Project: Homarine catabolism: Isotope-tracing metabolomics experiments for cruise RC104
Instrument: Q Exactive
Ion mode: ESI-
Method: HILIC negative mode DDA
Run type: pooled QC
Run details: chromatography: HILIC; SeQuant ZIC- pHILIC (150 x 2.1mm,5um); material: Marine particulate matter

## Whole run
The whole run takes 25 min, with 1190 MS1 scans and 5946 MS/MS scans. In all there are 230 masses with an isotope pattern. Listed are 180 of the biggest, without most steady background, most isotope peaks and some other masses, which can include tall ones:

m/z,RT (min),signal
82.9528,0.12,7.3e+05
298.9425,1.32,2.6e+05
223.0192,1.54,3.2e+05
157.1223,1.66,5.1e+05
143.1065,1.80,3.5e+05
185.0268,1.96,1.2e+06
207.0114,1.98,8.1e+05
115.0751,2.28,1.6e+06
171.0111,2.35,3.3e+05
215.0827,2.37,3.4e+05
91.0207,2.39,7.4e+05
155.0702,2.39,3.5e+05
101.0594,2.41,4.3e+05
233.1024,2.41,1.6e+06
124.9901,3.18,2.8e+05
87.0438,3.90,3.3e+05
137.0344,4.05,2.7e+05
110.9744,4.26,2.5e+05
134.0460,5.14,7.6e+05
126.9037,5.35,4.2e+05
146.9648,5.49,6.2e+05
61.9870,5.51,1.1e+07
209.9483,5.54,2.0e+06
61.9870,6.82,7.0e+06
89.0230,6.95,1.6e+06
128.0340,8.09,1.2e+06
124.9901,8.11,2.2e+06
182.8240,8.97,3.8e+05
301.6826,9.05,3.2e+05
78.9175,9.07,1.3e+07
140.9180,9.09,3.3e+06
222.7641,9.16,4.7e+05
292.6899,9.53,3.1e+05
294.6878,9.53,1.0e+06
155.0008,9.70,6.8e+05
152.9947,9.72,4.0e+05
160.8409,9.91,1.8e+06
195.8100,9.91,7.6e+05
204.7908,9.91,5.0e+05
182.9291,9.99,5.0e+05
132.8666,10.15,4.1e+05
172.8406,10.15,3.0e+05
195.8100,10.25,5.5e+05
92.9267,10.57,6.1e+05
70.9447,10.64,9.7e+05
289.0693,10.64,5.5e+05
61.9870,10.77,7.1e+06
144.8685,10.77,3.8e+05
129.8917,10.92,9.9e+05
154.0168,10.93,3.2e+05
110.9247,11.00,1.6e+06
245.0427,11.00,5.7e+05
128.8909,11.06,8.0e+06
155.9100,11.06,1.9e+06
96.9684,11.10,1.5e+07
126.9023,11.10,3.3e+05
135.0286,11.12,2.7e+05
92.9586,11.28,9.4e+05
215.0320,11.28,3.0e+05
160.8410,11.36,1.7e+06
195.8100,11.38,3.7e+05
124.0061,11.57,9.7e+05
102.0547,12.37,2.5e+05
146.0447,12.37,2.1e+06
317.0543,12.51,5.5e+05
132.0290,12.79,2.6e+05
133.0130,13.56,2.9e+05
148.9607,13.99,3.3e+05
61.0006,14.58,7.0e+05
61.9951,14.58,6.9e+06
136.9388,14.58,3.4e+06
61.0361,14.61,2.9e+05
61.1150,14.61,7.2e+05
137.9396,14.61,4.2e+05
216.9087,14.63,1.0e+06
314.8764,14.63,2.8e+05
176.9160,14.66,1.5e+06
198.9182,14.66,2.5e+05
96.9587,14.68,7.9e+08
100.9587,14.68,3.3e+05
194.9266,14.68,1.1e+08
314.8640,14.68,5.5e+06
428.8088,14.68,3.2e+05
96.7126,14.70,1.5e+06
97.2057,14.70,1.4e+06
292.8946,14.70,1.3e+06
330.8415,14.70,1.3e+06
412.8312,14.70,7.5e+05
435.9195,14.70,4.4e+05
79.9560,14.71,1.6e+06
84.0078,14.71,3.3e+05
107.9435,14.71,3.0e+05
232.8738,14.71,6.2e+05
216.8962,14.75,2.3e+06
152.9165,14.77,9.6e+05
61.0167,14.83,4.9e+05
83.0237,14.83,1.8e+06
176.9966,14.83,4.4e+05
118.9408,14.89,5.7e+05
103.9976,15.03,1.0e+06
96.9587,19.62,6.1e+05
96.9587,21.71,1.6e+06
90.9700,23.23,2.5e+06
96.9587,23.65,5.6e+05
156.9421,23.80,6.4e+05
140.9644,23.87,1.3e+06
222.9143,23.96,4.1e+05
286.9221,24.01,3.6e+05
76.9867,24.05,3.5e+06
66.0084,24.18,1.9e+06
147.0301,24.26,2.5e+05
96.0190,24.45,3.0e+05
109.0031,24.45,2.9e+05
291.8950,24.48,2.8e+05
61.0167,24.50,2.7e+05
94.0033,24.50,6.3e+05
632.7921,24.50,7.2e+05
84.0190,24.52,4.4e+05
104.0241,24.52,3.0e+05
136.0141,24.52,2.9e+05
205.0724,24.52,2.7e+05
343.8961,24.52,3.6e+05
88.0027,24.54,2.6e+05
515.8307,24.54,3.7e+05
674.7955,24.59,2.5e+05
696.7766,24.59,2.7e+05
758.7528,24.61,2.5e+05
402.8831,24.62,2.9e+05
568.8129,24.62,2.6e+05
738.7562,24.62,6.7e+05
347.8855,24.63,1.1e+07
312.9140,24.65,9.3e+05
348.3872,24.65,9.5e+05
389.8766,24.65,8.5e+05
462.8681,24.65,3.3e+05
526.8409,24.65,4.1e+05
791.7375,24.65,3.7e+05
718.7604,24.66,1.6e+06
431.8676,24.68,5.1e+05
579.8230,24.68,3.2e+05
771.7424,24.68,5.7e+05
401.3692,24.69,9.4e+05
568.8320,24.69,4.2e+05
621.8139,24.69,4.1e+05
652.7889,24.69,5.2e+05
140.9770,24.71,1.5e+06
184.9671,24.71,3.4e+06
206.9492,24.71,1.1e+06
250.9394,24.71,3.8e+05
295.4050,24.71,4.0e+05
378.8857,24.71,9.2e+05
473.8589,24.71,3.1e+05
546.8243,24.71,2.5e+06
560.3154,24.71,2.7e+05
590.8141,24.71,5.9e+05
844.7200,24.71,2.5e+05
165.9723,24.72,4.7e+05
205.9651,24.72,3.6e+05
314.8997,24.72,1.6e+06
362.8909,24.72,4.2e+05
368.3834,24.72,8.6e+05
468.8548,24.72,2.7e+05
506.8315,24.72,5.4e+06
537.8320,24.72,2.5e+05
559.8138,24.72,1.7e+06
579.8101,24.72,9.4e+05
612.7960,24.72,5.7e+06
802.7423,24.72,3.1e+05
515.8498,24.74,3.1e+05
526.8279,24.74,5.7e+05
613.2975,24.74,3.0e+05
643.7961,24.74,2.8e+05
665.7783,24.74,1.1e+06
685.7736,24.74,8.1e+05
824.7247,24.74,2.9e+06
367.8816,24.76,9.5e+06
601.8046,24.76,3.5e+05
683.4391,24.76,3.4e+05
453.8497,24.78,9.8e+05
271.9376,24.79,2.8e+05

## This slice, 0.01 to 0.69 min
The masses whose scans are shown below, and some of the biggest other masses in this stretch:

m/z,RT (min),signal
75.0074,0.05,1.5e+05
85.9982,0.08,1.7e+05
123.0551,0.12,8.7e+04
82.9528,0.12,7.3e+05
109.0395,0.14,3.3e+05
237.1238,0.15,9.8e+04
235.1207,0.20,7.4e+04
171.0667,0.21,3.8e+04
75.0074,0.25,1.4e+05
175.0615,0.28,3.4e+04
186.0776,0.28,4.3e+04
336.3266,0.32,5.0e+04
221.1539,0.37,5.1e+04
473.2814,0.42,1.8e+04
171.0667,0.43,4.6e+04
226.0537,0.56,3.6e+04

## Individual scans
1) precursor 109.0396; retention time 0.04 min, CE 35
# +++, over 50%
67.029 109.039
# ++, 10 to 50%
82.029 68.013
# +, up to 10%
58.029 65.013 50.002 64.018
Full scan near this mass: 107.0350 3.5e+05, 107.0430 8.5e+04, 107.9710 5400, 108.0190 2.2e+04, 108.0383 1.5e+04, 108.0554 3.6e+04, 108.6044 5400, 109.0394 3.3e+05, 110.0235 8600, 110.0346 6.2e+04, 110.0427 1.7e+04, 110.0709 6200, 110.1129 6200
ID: Neutral losses: HCN to 82.029, C2H2O to 67.029. No confident formula. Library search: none.

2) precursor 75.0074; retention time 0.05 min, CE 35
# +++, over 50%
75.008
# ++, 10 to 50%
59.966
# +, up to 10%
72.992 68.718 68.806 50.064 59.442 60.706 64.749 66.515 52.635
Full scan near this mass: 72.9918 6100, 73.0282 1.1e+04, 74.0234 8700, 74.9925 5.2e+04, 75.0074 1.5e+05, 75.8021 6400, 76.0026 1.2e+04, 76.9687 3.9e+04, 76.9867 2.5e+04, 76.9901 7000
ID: Likely inorganic or metal-containing ion. A better scan would help confirm this.

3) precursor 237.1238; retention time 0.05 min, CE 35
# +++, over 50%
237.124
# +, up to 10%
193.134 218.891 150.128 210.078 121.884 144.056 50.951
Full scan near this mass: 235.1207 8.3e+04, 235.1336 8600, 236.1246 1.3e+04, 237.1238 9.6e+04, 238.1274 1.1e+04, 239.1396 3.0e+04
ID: Tentative composition C12H17N2O3-.

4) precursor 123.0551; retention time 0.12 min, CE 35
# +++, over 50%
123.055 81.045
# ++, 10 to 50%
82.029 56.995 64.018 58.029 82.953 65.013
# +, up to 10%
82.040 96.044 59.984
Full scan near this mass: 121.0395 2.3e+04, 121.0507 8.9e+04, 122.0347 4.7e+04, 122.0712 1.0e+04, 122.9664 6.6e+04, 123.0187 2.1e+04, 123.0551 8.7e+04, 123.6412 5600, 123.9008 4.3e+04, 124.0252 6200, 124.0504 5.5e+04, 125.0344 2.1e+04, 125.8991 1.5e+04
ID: Neutral losses: HCN to 96.044, C2H2O to 81.045. No confident formula. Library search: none.

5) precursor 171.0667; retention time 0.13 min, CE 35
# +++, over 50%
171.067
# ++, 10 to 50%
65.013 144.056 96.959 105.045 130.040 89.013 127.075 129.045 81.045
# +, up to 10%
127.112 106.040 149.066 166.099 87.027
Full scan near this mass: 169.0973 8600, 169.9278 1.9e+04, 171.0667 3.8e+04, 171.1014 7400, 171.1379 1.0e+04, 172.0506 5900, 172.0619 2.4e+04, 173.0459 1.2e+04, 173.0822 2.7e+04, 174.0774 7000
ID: Tentative composition C9H7N4-. This spectrum alone may not be enough to confirm it.

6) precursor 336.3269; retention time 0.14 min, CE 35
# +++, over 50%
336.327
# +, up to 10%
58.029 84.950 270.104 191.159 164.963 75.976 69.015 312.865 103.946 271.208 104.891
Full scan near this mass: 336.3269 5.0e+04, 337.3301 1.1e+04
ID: Tentative composition C22H42NO-. A better scan would help confirm this.

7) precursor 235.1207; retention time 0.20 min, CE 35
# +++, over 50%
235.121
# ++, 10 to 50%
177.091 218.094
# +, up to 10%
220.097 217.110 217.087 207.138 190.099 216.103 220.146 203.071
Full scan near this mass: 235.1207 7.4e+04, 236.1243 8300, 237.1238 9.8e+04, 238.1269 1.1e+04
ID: Neutral losses: NH3 to 218.094, H2O to 217.110. No confident formula. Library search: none.

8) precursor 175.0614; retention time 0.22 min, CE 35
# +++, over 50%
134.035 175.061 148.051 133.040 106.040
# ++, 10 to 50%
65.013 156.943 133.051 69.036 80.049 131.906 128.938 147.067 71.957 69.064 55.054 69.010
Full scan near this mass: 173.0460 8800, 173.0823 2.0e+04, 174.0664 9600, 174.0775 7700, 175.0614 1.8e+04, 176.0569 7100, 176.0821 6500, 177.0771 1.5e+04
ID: Tentative composition C7H11O5-. A better scan would help confirm this. Much of the strong signal is not assigned to this ion.

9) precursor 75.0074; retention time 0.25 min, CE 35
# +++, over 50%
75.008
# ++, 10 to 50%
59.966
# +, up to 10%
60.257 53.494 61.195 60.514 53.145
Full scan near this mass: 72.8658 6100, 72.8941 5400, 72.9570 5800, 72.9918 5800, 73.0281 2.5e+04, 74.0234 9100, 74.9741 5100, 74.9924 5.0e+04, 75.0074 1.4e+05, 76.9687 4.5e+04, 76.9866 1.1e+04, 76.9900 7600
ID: Likely inorganic or metal-containing ion. A better scan would help confirm this.

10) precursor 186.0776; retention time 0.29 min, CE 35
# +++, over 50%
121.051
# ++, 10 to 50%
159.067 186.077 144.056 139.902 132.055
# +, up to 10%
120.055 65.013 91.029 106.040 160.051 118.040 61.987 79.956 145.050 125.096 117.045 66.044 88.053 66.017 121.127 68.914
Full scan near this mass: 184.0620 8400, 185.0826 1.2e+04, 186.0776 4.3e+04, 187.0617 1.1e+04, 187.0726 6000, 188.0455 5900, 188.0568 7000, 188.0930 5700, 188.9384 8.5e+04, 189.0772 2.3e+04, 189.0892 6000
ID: Tentative composition C9H8N5-. A better scan would help confirm this.

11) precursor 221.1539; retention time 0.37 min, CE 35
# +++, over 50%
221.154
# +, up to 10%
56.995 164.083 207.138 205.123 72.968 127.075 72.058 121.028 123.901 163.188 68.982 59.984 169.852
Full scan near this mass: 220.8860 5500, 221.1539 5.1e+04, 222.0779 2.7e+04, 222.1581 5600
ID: The ion is C14H21O2-. A better scan would help confirm this.

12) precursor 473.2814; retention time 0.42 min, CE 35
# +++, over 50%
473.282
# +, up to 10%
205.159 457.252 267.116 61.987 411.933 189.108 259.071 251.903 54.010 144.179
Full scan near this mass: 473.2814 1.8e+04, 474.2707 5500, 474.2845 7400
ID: Tentative composition C28H42O4P-. A better scan would help confirm this.
Peaks:
- 205.159 C14H21O-
- 267.116 C14H20O3P-
- 457.252 C27H38O4P- loss of CH4
- 473.282 C28H42O4P- precursor

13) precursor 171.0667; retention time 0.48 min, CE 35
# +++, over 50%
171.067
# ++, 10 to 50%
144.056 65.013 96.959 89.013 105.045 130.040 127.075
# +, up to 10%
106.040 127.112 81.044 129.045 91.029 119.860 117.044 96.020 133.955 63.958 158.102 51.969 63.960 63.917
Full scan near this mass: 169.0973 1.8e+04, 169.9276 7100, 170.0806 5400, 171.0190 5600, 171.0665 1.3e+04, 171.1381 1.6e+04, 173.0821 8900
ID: The ion is C9H7N4-. May be an in-source fragment. The spectrum may be mixed.

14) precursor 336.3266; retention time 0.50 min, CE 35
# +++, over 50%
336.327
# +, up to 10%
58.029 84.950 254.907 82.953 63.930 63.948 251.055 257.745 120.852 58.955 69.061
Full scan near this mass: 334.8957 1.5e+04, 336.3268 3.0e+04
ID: Tentative composition C22H42NO-. A better scan would help confirm this.

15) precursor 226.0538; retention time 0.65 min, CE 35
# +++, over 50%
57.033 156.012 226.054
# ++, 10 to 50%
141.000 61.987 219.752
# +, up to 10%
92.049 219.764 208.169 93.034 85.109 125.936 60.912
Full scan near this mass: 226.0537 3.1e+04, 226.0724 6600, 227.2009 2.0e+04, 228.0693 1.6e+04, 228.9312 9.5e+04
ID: Tentative composition C10H12NO3S-. This spectrum alone may not be enough to confirm it.

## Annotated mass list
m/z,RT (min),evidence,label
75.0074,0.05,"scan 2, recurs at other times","probably an inorganic or metal-containing ion (perhaps background, or a peak's tail)"
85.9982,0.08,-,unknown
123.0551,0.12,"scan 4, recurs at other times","unknown (perhaps background, or a peak's tail)"
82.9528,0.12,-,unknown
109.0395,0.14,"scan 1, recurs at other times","unknown (perhaps background, or a peak's tail)"
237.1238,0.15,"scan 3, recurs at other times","tentatively C12H17N2O3- (perhaps background, or a peak's tail)"
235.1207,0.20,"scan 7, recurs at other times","unknown (perhaps background, or a peak's tail)"
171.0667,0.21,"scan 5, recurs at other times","tentatively C9H7N4- (perhaps background, or a peak's tail)"
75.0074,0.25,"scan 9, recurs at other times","probably an inorganic or metal-containing ion (perhaps background, or a peak's tail)"
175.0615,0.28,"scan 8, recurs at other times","tentatively C7H11O5- (the spectrum may be mixed) (perhaps background, or a peak's tail)"
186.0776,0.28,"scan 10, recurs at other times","tentatively C9H8N5- (perhaps background, or a peak's tail)"
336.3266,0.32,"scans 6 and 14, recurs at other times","tentatively C22H42NO- (perhaps background, or a peak's tail)"
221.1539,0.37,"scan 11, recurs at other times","probably C14H21O2- (perhaps background, or a peak's tail)"
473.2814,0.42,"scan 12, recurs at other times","tentatively C28H42O4P- (perhaps background, or a peak's tail)"
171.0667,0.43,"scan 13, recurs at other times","probably C9H7N4- (the spectrum may be mixed) (perhaps background, or a peak's tail)"
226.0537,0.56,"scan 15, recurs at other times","tentatively C10H12NO3S- (perhaps background, or a peak's tail)"